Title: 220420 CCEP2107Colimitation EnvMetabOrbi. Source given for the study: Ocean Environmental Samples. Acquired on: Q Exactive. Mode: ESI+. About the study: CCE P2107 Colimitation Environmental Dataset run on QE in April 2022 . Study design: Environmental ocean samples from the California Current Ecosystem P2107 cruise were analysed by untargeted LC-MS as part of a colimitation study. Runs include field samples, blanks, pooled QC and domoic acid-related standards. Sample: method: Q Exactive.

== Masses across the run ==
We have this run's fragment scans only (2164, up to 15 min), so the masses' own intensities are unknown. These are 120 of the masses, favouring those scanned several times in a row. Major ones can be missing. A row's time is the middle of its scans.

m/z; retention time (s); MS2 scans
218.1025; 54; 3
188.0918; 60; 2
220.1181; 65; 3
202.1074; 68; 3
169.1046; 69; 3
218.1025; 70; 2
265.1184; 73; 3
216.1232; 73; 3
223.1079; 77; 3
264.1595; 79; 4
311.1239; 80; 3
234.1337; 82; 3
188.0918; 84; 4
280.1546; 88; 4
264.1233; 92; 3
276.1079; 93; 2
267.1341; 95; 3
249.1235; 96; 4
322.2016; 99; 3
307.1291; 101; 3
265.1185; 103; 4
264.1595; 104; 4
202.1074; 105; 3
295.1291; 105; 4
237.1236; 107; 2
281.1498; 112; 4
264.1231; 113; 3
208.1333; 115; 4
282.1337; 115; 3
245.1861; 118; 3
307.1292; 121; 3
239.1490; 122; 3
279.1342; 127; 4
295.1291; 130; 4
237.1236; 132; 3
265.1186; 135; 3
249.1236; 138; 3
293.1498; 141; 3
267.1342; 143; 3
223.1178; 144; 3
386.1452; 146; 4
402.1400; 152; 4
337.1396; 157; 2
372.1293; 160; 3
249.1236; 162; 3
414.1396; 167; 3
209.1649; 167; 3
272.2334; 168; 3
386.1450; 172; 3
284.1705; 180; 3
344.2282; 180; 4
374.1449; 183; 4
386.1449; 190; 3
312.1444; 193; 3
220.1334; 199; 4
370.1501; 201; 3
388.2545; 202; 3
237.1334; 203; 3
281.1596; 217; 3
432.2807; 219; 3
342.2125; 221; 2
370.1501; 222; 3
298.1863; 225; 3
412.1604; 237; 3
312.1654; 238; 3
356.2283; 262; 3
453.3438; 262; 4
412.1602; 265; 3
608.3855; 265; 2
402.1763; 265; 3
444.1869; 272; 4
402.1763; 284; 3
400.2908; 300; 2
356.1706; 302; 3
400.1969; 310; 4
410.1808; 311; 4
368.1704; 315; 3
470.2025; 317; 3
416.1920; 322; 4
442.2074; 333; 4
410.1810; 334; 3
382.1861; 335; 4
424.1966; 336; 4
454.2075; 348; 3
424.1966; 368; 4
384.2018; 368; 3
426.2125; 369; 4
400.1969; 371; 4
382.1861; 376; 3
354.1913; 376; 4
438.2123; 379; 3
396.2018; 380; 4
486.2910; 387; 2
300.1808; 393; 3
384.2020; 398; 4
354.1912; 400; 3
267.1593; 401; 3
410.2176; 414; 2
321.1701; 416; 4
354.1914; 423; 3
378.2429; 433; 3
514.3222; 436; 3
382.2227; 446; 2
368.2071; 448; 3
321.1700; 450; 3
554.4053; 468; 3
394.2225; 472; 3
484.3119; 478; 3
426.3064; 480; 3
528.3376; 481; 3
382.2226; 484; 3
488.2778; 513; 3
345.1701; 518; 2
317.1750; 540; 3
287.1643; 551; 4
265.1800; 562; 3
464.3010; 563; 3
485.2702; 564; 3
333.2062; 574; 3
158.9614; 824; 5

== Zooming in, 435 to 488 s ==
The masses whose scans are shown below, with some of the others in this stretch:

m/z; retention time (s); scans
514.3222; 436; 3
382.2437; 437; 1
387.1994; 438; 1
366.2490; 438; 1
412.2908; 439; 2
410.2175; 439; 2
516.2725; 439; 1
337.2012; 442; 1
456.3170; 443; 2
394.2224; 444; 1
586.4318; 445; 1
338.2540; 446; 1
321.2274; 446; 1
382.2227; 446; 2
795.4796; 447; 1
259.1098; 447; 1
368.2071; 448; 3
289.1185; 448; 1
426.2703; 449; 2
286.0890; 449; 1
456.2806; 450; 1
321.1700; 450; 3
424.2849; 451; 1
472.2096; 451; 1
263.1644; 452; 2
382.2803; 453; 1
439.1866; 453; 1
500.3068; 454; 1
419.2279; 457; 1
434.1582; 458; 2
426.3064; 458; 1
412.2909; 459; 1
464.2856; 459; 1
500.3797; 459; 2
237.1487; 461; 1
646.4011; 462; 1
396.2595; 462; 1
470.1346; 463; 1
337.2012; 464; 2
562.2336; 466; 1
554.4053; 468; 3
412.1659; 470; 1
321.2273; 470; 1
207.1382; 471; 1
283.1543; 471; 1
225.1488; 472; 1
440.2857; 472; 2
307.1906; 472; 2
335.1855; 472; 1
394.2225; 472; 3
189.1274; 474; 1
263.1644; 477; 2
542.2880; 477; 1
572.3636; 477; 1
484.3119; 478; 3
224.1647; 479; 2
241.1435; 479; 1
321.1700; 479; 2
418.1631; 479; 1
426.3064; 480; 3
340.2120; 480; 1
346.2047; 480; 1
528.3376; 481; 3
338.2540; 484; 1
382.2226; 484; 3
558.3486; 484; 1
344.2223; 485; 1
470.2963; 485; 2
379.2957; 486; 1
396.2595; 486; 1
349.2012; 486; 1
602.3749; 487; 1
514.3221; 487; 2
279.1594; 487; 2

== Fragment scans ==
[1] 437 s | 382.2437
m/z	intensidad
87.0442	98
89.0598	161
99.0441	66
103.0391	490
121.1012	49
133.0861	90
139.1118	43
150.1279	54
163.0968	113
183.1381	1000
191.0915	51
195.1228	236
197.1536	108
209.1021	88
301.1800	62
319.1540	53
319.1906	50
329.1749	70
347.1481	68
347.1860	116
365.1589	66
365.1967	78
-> Likely formula C17H32O8 ([M+NH4]+, ion C17H36NO8+). A better scan would help confirm this. Confidence 0.75.
Assigned peaks: m/z 87.0442 C4H7O2+; m/z 89.0598 C4H9O2+; m/z 99.0441 C5H7O2+; m/z 103.0391 C4H7O3+; m/z 121.1012 C9H13+; m/z 133.0861 C6H13O3+; m/z 139.1118 C9H15O+; m/z 150.1279 C10H16N+; m/z 163.0968 C7H15O4+; m/z 183.1381 C11H19O2+; m/z 191.0915 C8H15O5+ (C9H21NO3 lost); m/z 195.1228 C8H19O5+ (C9H17NO3 lost); m/z 197.1536 C12H21O2+; m/z 209.1021 C8H17O6+ (C9H19NO2 lost)

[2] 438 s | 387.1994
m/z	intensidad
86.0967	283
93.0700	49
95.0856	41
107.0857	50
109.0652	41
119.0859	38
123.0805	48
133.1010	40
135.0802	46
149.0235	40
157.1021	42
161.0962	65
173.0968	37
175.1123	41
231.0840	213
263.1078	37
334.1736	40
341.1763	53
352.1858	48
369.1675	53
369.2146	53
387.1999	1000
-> Elutes with scan 1, and the two masses fit one molecule, C17H32O8, as [M+NH4]+ there and [M+Na]+ here. Without that clue: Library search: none. Formula: undetermined. By mass alone: 135.0802 C9H11O+, 133.1010 C10H13+, 123.0805 C8H11O+, 119.0859 C9H11+, 109.0652 C7H9O+, 107.0857 C8H11+, 95.0856 C7H11+, 93.0700 C7H9+, 86.0967 C5H12N+.

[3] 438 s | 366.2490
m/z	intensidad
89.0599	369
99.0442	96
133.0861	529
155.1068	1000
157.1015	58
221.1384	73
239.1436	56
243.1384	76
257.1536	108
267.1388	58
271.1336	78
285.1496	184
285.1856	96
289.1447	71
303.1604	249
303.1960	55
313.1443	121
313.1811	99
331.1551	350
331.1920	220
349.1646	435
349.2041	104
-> Best ion formula, uncertain: C17H36NO7+. Confidence 0.57.
Assigned peaks: m/z 89.0599 C4H9O2+; m/z 99.0442 C5H7O2+; m/z 133.0861 C6H13O3+; m/z 155.1068 C9H15O2+; m/z 157.1015 C12H13+; m/z 221.1384 C10H21O5+ (C7H15NO2 lost)

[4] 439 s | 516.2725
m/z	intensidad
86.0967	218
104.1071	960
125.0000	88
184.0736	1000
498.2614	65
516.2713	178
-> Tentatively the lipid LPC 17:5;O (C25H42NO8P, [M+H]+). Confidence 0.75.
Assigned peaks: m/z 86.0967 C5H12N+; m/z 104.1071 C5H14NO+; m/z 125.0000 C2H6O4P+; m/z 184.0736 C5H15NO4P+; m/z 498.2614 C25H41NO7P+ (H2O lost); m/z 516.2713 C25H43NO8P+ (precursor)

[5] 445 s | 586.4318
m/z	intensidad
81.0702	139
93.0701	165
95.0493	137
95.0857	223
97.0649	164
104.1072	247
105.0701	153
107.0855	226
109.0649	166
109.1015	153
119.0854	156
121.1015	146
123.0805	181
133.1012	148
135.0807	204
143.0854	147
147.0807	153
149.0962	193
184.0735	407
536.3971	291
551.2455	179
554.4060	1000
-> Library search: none. Formula: undetermined. Losses from the precursor: CH4O to 554.4060. By mass alone: 149.0962 C10H13O+, 143.0854 C11H11+, 135.0807 C9H11O+, 133.1012 C10H13+, 123.0805 C8H11O+, 121.1015 C9H13+, 119.0854 C9H11+, 109.1015 C8H13+, 109.0649 C7H9O+, 107.0855 C8H11+, 105.0701 C8H9+, 104.1072 C5H14NO+, 97.0649 C6H9O+, 95.0857 C7H11+, 95.0493 C6H7O+, 93.0701 C7H9+, 81.0702 C6H9+.

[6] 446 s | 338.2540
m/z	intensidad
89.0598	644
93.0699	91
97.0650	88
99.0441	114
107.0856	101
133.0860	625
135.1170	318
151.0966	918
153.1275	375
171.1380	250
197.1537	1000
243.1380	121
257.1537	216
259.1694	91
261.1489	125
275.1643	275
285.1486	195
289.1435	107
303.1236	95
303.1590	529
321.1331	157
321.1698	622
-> Best ion formula, uncertain: C16H36NO6+. Some main peaks are unassigned, so the spectrum may be mixed.

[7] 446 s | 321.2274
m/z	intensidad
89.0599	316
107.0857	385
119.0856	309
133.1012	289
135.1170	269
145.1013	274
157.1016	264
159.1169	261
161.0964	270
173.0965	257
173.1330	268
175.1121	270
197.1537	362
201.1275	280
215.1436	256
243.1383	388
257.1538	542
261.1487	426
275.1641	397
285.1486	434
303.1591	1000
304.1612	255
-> Likely formula C16H32O6 ([M+H]+, ion C16H33O6+). A better scan would help confirm this. Confidence 0.92.
Assigned peaks: m/z 89.0599 C4H9O2+; m/z 107.0857 C8H11+; m/z 119.0856 C9H11+; m/z 133.1012 C10H13+; m/z 135.1170 C10H15+; m/z 145.1013 C11H13+; m/z 157.1016 C12H13+; m/z 159.1169 C12H15+; m/z 161.0964 C11H13O+; m/z 173.0965 C12H13O+; m/z 173.1330 C13H17+; m/z 175.1121 C12H15O+

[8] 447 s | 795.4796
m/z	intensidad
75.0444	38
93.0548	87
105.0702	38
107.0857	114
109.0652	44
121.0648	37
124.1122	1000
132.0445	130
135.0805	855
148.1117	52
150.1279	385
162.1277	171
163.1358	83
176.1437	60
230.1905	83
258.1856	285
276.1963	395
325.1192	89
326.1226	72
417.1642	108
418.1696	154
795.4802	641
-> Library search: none. Formula: undetermined. By mass alone: 162.1277 C11H16N+, 150.1279 C10H16N+, 135.0805 C9H11O+, 124.1122 C8H14N+, 107.0857 C8H11+, 93.0548 C3H9O3+.

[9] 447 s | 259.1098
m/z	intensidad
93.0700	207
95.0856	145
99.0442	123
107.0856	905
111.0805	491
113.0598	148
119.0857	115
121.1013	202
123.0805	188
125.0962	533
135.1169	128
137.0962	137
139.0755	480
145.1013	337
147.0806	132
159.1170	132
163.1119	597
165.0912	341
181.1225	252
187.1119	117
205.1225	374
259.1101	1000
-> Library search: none. Tentative formulas, best first: C12H20O4P+, score 0.75; C13H20ClO3+, score 0.17. If C12H20O4P+: assigned product ions: 163.1119 C11H15O+, 159.1170 C12H15+, 147.0806 C10H11O+, 145.1013 C11H13+, 137.0962 C9H13O+, 135.1169 C10H15+, 125.0962 C8H13O+, 123.0805 C8H11O+, 121.1013 C9H13+, 119.0857 C9H11+, 111.0805 C7H11O+, 107.0856 C8H11+, 95.0856 C7H11+, 93.0700 C7H9+.

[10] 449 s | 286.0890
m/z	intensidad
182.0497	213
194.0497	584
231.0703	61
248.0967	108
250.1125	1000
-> Likely formula C11H16ClN5S ([M+H]+, ion C11H17ClN5S+). Confidence 0.74.
Assigned peaks: m/z 182.0497 C6H8N5S+ (C5H9Cl lost); m/z 194.0497 C7H8N5S+ (C4H9Cl lost); m/z 250.1125 C11H16N5S+ (HCl lost)

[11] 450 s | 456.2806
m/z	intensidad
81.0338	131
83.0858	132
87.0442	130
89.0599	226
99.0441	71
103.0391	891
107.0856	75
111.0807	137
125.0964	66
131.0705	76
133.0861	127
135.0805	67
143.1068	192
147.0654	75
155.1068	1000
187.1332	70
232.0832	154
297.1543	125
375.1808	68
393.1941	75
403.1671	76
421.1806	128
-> Likely formula C20H38O10 ([M+NH4]+, ion C20H42NO10+). Confidence 0.82.
Assigned peaks: m/z 81.0338 C5H5O+; m/z 83.0858 C6H11+; m/z 87.0442 C4H7O2+; m/z 89.0599 C4H9O2+; m/z 99.0441 C5H7O2+; m/z 103.0391 C4H7O3+; m/z 107.0856 C8H11+; m/z 111.0807 C7H11O+; m/z 125.0964 C8H13O+; m/z 131.0705 C6H11O3+; m/z 133.0861 C6H13O3+; m/z 135.0805 C9H11O+; m/z 143.1068 C8H15O2+; m/z 147.0654 C6H11O4+; m/z 155.1068 C9H15O2+; m/z 187.1332 C10H19O3+; m/z 297.1543 C12H25O8+ (C8H17NO2 lost)

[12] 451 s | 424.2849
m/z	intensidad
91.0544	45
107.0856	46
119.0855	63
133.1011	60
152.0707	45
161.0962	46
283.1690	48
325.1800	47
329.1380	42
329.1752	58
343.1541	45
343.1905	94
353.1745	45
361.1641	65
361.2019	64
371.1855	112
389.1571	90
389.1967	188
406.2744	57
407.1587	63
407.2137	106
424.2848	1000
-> Best ion formula, uncertain: C27H38NO3+. The call may need more than this one scan. Confidence 0.57.
Assigned peaks: m/z 91.0544 C7H7+; m/z 107.0856 C8H11+; m/z 119.0855 C9H11+; m/z 133.1011 C10H13+; m/z 152.0707 C8H10NO2+; m/z 161.0962 C11H13O+; m/z 283.1690 C19H23O2+ (C8H15NO lost); m/z 325.1800 C21H25O3+ (C6H13N lost); m/z 406.2744 C27H36NO2+ (H2O lost); m/z 424.2848 C27H38NO3+ (precursor)

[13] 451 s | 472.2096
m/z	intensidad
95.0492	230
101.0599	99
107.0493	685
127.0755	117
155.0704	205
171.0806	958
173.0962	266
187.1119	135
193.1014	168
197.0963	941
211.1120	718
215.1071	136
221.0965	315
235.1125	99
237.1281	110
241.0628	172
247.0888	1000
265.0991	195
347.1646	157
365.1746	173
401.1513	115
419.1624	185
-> Best ion formula, uncertain: C23H35ClNO7+. Confidence 0.65.
Assigned peaks: m/z 95.0492 C6H7O+; m/z 101.0599 C5H9O2+; m/z 107.0493 C7H7O+; m/z 127.0755 C7H11O2+; m/z 155.0704 C8H11O3+; m/z 171.0806 C12H11O+; m/z 173.0962 C12H13O+; m/z 187.1119 C13H15O+; m/z 193.1014 C15H13+; m/z 197.0963 C14H13O+; m/z 211.1120 C15H15O+; m/z 215.1071 C14H15O2+; m/z 221.0965 C16H13O+; m/z 235.1125 C17H15O+; m/z 237.1281 C17H17O+; m/z 241.0628 C12H14ClO3+; m/z 247.0888 C15H16ClO+; m/z 265.0991 C15H18ClO2+; m/z 347.1646 C20H26ClNO2+•; m/z 365.1746 C20H28ClNO3+•; m/z 401.1513 C23H26ClO4+; m/z 419.1624 C23H28ClO5+ (2 H2O + NH3 lost)

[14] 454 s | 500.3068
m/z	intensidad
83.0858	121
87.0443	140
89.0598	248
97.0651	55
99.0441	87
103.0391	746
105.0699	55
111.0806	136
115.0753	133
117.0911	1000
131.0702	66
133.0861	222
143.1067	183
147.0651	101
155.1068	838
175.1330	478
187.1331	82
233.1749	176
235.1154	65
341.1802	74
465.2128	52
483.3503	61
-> Likely formula C22H42O11 ([M+NH4]+, ion C22H46NO11+). Confidence 0.87.
Assigned peaks: m/z 83.0858 C6H11+; m/z 87.0443 C4H7O2+; m/z 89.0598 C4H9O2+; m/z 97.0651 C6H9O+; m/z 99.0441 C5H7O2+; m/z 103.0391 C4H7O3+; m/z 105.0699 C8H9+; m/z 111.0806 C7H11O+; m/z 115.0753 C6H11O2+; m/z 117.0911 C6H13O2+; m/z 131.0702 C6H11O3+; m/z 133.0861 C6H13O3+; m/z 143.1067 C8H15O2+; m/z 147.0651 C6H11O4+; m/z 155.1068 C9H15O2+; m/z 175.1330 C9H19O3+; m/z 187.1331 C10H19O3+; m/z 233.1749 C12H25O4+; m/z 341.1802 C14H29O9+ (C8H17NO2 lost)

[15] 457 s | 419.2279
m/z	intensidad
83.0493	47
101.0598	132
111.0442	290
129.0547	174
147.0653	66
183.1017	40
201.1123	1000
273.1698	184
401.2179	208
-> Likely (AA-BD)2 linear, O=C(O)CCCCC(=O)OCCCCOC(=O)CCCCC(=O)OCCCCO or a close isomer (C20H34O9, [M+H]+). Confidence 0.73.
Candidates for C20H34O9 [M+H]+, with the chance of each: 0.18 (AA-BD)2 linear, O=C(O)CCCCC(=O)OCCCCOC(=O)CCCCC(=O)OCCCCO; 0.82 not listed
Assigned peaks: m/z 83.0493 C5H7O+; m/z 101.0598 C5H9O2+; m/z 111.0442 C6H7O2+; m/z 129.0547 C6H9O3+; m/z 147.0653 C6H11O4+; m/z 183.1017 C10H15O3+; m/z 201.1123 C10H17O4+; m/z 273.1698 C14H25O5+ (C6H10O4 lost); m/z 401.2179 C20H33O8+ (H2O lost)

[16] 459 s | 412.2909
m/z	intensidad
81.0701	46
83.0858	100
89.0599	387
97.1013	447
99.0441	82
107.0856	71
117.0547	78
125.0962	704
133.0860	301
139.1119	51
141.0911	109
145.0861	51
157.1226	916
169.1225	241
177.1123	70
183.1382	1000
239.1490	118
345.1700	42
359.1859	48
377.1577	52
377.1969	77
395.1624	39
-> Likely formula C19H38O8 ([M+NH4]+, ion C19H42NO8+). A better scan would help confirm this. Confidence 0.92.
Assigned peaks: m/z 81.0701 C6H9+; m/z 83.0858 C6H11+; m/z 89.0599 C4H9O2+; m/z 97.1013 C7H13+; m/z 99.0441 C5H7O2+; m/z 107.0856 C8H11+; m/z 117.0547 C5H9O3+; m/z 125.0962 C8H13O+; m/z 133.0860 C6H13O3+; m/z 139.1119 C9H15O+; m/z 141.0911 C8H13O2+; m/z 145.0861 C7H13O3+; m/z 157.1226 C9H17O2+; m/z 169.1225 C10H17O2+; m/z 177.1123 C8H17O4+; m/z 183.1382 C11H19O2+; m/z 239.1490 C10H23O6+ (C9H19NO2 lost)

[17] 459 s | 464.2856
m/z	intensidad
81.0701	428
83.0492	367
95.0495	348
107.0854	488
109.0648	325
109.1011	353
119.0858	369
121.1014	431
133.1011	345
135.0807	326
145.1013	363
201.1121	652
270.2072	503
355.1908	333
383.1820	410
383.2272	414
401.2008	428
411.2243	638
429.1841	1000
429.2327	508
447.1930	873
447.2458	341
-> Best ion formula, uncertain: C22H42NO9+. A better scan would help confirm this. Confidence 0.89.
Assigned peaks: m/z 81.0701 C6H9+; m/z 83.0492 C5H7O+; m/z 95.0495 C6H7O+; m/z 107.0854 C8H11+; m/z 109.0648 C7H9O+; m/z 109.1011 C8H13+; m/z 119.0858 C9H11+; m/z 121.1014 C9H13+; m/z 133.1011 C10H13+; m/z 135.0807 C9H11O+; m/z 145.1013 C11H13+; m/z 201.1121 C10H17O4+; m/z 270.2072 C15H28NO3+ (C7H14O6 lost); m/z 383.2272 C17H35O9+ (C5H7N lost)

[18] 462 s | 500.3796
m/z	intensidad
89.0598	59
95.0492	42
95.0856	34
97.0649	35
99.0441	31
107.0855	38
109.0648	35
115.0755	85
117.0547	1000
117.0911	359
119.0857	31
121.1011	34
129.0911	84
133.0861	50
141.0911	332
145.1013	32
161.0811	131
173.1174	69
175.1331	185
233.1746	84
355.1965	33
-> Likely PPG (8), CC(O)COC(C)COC(C)COC(C)COC(C)COC(C)COC(C)COC(C)CO or a close isomer (C24H50O9, [M+NH4]+). Confidence 0.80. Likely class: Organooxygen compounds.
Candidates for C24H50O9 [M+NH4]+, with the chance of each: 0.30 PPG (8), CC(O)COC(C)COC(C)COC(C)COC(C)COC(C)COC(C)COC(C)CO; 0.70 not listed
Assigned peaks: m/z 89.0598 C4H9O2+; m/z 95.0492 C6H7O+; m/z 115.0755 C6H11O2+; m/z 117.0547 C5H9O3+; m/z 117.0911 C6H13O2+; m/z 129.0911 C7H13O2+; m/z 133.0861 C6H13O3+; m/z 141.0911 C8H13O2+; m/z 161.0811 C7H13O4+; m/z 173.1174 C9H17O3+; m/z 175.1331 C9H19O3+; m/z 233.1746 C12H25O4+

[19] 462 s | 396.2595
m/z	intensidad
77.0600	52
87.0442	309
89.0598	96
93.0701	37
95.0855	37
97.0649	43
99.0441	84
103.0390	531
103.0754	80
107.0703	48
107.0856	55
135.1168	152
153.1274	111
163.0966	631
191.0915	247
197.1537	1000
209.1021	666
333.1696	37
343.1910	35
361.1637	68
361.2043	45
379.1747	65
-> Likely formula C18H34O8 ([M+NH4]+, ion C18H38NO8+). Confidence 0.73.
Assigned peaks: m/z 77.0600 C3H9O2+; m/z 87.0442 C4H7O2+; m/z 89.0598 C4H9O2+; m/z 97.0649 C6H9O+; m/z 99.0441 C5H7O2+; m/z 103.0390 C4H7O3+; m/z 103.0754 C5H11O2+; m/z 107.0703 C4H11O3+; m/z 107.0856 C8H11+; m/z 135.1168 C10H15+; m/z 153.1274 C10H17O+; m/z 163.0966 C7H15O4+; m/z 191.0915 C8H15O5+; m/z 197.1537 C12H21O2+; m/z 209.1021 C8H17O6+ (C10H21NO2 lost)

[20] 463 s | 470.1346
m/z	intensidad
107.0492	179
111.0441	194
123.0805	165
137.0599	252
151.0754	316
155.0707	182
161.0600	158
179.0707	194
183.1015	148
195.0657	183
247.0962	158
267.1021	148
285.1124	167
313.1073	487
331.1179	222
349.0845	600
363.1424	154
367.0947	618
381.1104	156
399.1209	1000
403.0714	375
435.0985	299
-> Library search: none. Tentative formulas, best first: C26H20N3O6+, score 0.37. Losses from the precursor: H2O + NH3 to 435.0985. By mass alone: 155.0707 C8H11O3+, 151.0754 C9H11O2+, 137.0599 C8H9O2+, 123.0805 C8H11O+, 111.0441 C6H7O2+, 107.0492 C7H7O+.

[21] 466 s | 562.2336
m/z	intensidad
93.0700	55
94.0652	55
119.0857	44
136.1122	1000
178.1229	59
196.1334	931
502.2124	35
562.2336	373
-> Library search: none. Tentative formulas, best first: C21H40NO16+, score 0.51; C34H32N3O5+, score 0.08. If C21H40NO16+: fragment formulas: 196.1334 C11H18NO2+, 178.1229 C11H16NO+, 136.1122 C9H14N+, 119.0857 C9H11+, 94.0652 C6H8N+, 93.0700 C7H9+.

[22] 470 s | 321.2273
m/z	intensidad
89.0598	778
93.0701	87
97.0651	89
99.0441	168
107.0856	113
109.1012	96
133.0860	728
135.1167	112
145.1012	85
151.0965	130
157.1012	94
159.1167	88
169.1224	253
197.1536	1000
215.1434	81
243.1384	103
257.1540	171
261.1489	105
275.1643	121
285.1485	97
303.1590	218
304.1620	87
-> Likely formula C16H32O6 ([M+H]+, ion C16H33O6+). Confidence 0.98.
Assigned peaks: m/z 89.0598 C4H9O2+; m/z 93.0701 C7H9+; m/z 97.0651 C6H9O+; m/z 99.0441 C5H7O2+; m/z 107.0856 C8H11+; m/z 109.1012 C8H13+; m/z 133.0860 C6H13O3+ (C10H20O3 lost); m/z 135.1167 C10H15+; m/z 145.1012 C11H13+; m/z 151.0965 C6H15O4+ (C10H18O2 lost); m/z 157.1012 C12H13+; m/z 159.1167 C12H15+; m/z 169.1224 C10H17O2+

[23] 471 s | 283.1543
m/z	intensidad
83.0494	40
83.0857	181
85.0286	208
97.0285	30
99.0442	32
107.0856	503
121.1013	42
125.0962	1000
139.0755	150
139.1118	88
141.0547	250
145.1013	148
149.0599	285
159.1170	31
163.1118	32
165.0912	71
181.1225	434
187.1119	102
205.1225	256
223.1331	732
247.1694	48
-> Likely formula C15H22O5 ([M+H]+, ion C15H23O5+). Confidence 0.89.
Assigned peaks: m/z 83.0494 C5H7O+; m/z 83.0857 C6H11+; m/z 85.0286 C4H5O2+ (C11H18O3 lost); m/z 107.0856 C8H11+ (C7H12O5 lost); m/z 121.1013 C9H13+ (C6H10O5 lost); m/z 125.0962 C8H13O+ (C7H10O4 lost); m/z 139.0755 C8H11O2+ (C7H12O3 lost); m/z 139.1118 C9H15O+ (C6H8O4 lost); m/z 141.0547 C7H9O3+ (C8H14O2 lost); m/z 145.1013 C11H13+ (C4H10O5 lost); m/z 149.0599 C9H9O2+ (C6H14O3 lost); m/z 165.0912 C10H13O2+ (C5H10O3 lost); m/z 181.1225 C11H17O2+ (C4H6O3 lost); m/z 187.1119 C13H15O+; m/z 205.1225 C13H17O2+ (C2H6O3 lost); m/z 223.1331 C13H19O3+ (C2H4O2 lost)

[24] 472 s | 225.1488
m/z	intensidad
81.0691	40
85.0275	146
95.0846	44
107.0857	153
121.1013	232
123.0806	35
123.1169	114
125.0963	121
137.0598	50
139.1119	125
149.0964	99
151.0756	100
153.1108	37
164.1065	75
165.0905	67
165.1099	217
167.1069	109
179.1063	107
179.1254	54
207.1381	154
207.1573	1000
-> Likely formula C13H20O3 ([M+H]+, ion C13H21O3+). Confidence 0.95.
Assigned peaks: m/z 85.0275 C4H5O2+ (C9H16O lost); m/z 107.0857 C8H11+ (C5H10O3 lost); m/z 121.1013 C9H13+ (C4H8O3 lost); m/z 123.1169 C9H15+ (C4H6O3 lost); m/z 125.0963 C8H13O+ (C5H8O2 lost); m/z 137.0598 C8H9O2+ (C5H12O lost); m/z 139.1119 C9H15O+ (C4H6O2 lost); m/z 149.0964 C10H13O+ (C3H8O2 lost); m/z 151.0756 C9H11O2+ (C4H10O lost); m/z 165.0905 C10H13O2+ (C3H8O lost); m/z 167.1069 C10H15O2+ (C3H6O lost); m/z 179.1063 C11H15O2+ (C2H6O lost); m/z 207.1381 C13H19O2+ (H2O lost)

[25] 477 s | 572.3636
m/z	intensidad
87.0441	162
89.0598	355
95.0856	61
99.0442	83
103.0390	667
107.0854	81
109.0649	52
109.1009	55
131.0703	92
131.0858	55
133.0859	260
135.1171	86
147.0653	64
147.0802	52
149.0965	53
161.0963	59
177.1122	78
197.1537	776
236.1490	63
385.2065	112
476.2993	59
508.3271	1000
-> Likely formula C26H50O12 ([M+NH4]+, ion C26H54NO12+). A better scan would help confirm this. Confidence 0.87.
Assigned peaks: m/z 87.0441 C4H7O2+; m/z 89.0598 C4H9O2+; m/z 95.0856 C7H11+; m/z 99.0442 C5H7O2+; m/z 103.0390 C4H7O3+; m/z 107.0854 C8H11+; m/z 109.0649 C7H9O+; m/z 109.1009 C8H13+; m/z 131.0703 C6H11O3+; m/z 131.0858 C10H11+; m/z 133.0859 C6H13O3+; m/z 135.1171 C10H15+; m/z 147.0653 C6H11O4+; m/z 147.0802 C10H11O+; m/z 149.0965 C10H13O+; m/z 161.0963 C11H13O+; m/z 177.1122 C8H17O4+; m/z 197.1537 C12H21O2+; m/z 236.1490 C10H22NO5+; m/z 385.2065 C16H33O10+ (C10H21NO2 lost)

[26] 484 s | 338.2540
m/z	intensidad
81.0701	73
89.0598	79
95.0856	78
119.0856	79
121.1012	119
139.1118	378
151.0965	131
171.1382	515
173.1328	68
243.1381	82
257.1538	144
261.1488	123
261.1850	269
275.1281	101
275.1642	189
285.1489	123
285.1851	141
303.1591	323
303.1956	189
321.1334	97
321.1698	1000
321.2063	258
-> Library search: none. Formula: undetermined. By mass alone: 151.0965 C6H15O4+, 121.1012 C9H13+, 119.0856 C9H11+, 95.0856 C7H11+, 89.0598 C4H9O2+, 81.0701 C6H9+.

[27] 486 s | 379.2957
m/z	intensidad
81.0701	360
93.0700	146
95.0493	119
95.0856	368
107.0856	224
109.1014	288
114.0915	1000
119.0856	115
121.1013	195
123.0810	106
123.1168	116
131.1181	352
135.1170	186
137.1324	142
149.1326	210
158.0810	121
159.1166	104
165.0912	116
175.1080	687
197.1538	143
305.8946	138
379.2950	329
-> Likely formula C22H38N2O3 ([M+H]+, ion C22H39N2O3+). Confidence 0.88.
Assigned peaks: m/z 81.0701 C6H9+; m/z 93.0700 C7H9+; m/z 95.0493 C6H7O+; m/z 95.0856 C7H11+; m/z 107.0856 C8H11+; m/z 109.1014 C8H13+; m/z 114.0915 C6H12NO+; m/z 119.0856 C9H11+; m/z 121.1013 C9H13+; m/z 123.0810 C8H11O+; m/z 123.1168 C9H15+; m/z 131.1181 C6H15N2O+; m/z 135.1170 C10H15+; m/z 137.1324 C10H17+; m/z 149.1326 C11H17+; m/z 158.0810 C7H12NO3+; m/z 159.1166 C12H15+; m/z 165.0912 C10H13O2+; m/z 175.1080 C7H15N2O3+; m/z 197.1538 C12H21O2+ (C10H18N2O lost); m/z 379.2950 C22H39N2O3+ (precursor)

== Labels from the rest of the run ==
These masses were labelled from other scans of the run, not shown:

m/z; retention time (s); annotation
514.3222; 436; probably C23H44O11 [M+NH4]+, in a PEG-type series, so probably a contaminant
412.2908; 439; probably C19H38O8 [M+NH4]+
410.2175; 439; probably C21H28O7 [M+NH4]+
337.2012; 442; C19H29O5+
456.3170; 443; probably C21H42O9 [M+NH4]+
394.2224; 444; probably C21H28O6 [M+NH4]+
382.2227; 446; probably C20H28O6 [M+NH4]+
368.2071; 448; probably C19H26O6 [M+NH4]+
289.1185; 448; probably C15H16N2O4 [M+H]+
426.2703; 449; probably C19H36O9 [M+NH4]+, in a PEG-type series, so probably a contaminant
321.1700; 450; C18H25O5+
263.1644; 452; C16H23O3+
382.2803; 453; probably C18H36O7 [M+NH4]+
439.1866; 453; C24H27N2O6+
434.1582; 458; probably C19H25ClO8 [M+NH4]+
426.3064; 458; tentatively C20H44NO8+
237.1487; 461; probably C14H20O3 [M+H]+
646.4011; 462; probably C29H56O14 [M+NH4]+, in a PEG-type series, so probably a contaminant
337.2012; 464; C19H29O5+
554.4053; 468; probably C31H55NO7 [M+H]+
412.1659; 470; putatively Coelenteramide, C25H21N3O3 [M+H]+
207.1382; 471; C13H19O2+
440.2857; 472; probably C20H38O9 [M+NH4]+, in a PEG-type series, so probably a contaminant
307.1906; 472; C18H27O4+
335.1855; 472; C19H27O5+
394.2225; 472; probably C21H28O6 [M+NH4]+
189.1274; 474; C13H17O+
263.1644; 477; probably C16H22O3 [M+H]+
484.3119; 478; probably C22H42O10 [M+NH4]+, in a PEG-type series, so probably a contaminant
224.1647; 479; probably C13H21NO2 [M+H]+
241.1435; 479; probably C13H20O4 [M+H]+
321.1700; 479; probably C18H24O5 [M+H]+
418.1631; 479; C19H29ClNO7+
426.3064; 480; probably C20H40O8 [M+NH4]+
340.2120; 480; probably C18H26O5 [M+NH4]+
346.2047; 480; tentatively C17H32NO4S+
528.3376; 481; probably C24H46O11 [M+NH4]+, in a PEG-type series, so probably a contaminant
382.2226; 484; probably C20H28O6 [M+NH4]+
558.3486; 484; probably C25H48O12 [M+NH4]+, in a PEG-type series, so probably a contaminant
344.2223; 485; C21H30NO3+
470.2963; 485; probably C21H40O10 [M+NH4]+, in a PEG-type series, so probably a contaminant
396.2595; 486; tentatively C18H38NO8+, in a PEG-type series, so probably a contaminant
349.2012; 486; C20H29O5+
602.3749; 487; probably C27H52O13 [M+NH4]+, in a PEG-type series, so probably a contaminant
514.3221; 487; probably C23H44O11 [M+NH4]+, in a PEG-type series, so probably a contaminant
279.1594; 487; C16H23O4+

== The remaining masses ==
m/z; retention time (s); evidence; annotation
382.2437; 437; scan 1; probably C17H32O8 [M+NH4]+, in a PEG-type series, so probably a contaminant
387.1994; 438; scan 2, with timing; probably [M+Na]+ of the molecule that gives 382.2437 (C17H32O8), in a PEG-type series, so probably a contaminant
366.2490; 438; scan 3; tentatively C17H36NO7+
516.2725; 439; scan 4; tentatively LPC 17:5;O, C25H42NO8P [M+H]+
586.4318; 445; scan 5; no label
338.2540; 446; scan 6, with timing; probably [M+NH4]+ of the molecule that gives 321.2274 (C16H32O6)
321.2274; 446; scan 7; probably C16H32O6 [M+H]+
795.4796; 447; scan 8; no label
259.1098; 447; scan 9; no label
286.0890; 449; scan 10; probably C11H16ClN5S [M+H]+
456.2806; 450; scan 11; probably C20H38O10 [M+NH4]+, in a PEG-type series, so probably a contaminant
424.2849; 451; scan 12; tentatively C27H38NO3+
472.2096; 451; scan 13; tentatively C23H35ClNO7+
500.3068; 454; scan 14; probably C22H42O11 [M+NH4]+, in a PEG-type series, so probably a contaminant
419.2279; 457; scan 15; likely (AA-BD)2 linear or an isomer, C20H34O9 [M+H]+, usually a lab contaminant
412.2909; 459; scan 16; probably C19H38O8 [M+NH4]+
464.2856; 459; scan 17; tentatively C22H42NO9+
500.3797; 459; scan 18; likely PPG (8) or an isomer, C24H50O9 [M+NH4]+, usually a lab contaminant
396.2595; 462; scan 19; probably C18H34O8 [M+NH4]+, in a PEG-type series, so probably a contaminant
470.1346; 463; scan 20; no label
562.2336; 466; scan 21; no label
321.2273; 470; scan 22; probably C16H32O6 [M+H]+
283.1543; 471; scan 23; probably C15H22O5 [M+H]+
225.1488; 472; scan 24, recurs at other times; probably C13H20O3 [M+H]+ (perhaps background, or a peak's tail)
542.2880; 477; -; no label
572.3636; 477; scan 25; probably C26H50O12 [M+NH4]+, in a PEG-type series, so probably a contaminant
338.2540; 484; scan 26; no label
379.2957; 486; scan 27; probably C22H38N2O3 [M+H]+

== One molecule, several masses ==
- At 437 s, 2 masses probably come from one molecule, C17H32O8, in a PEG-type series, so probably a contaminant: 382.2437 [M+NH4]+ and 387.1994 [M+Na]+.
- At 446 s, 2 masses probably come from one molecule, C16H32O6: 321.2274 [M+H]+ and 338.2540 [M+NH4]+.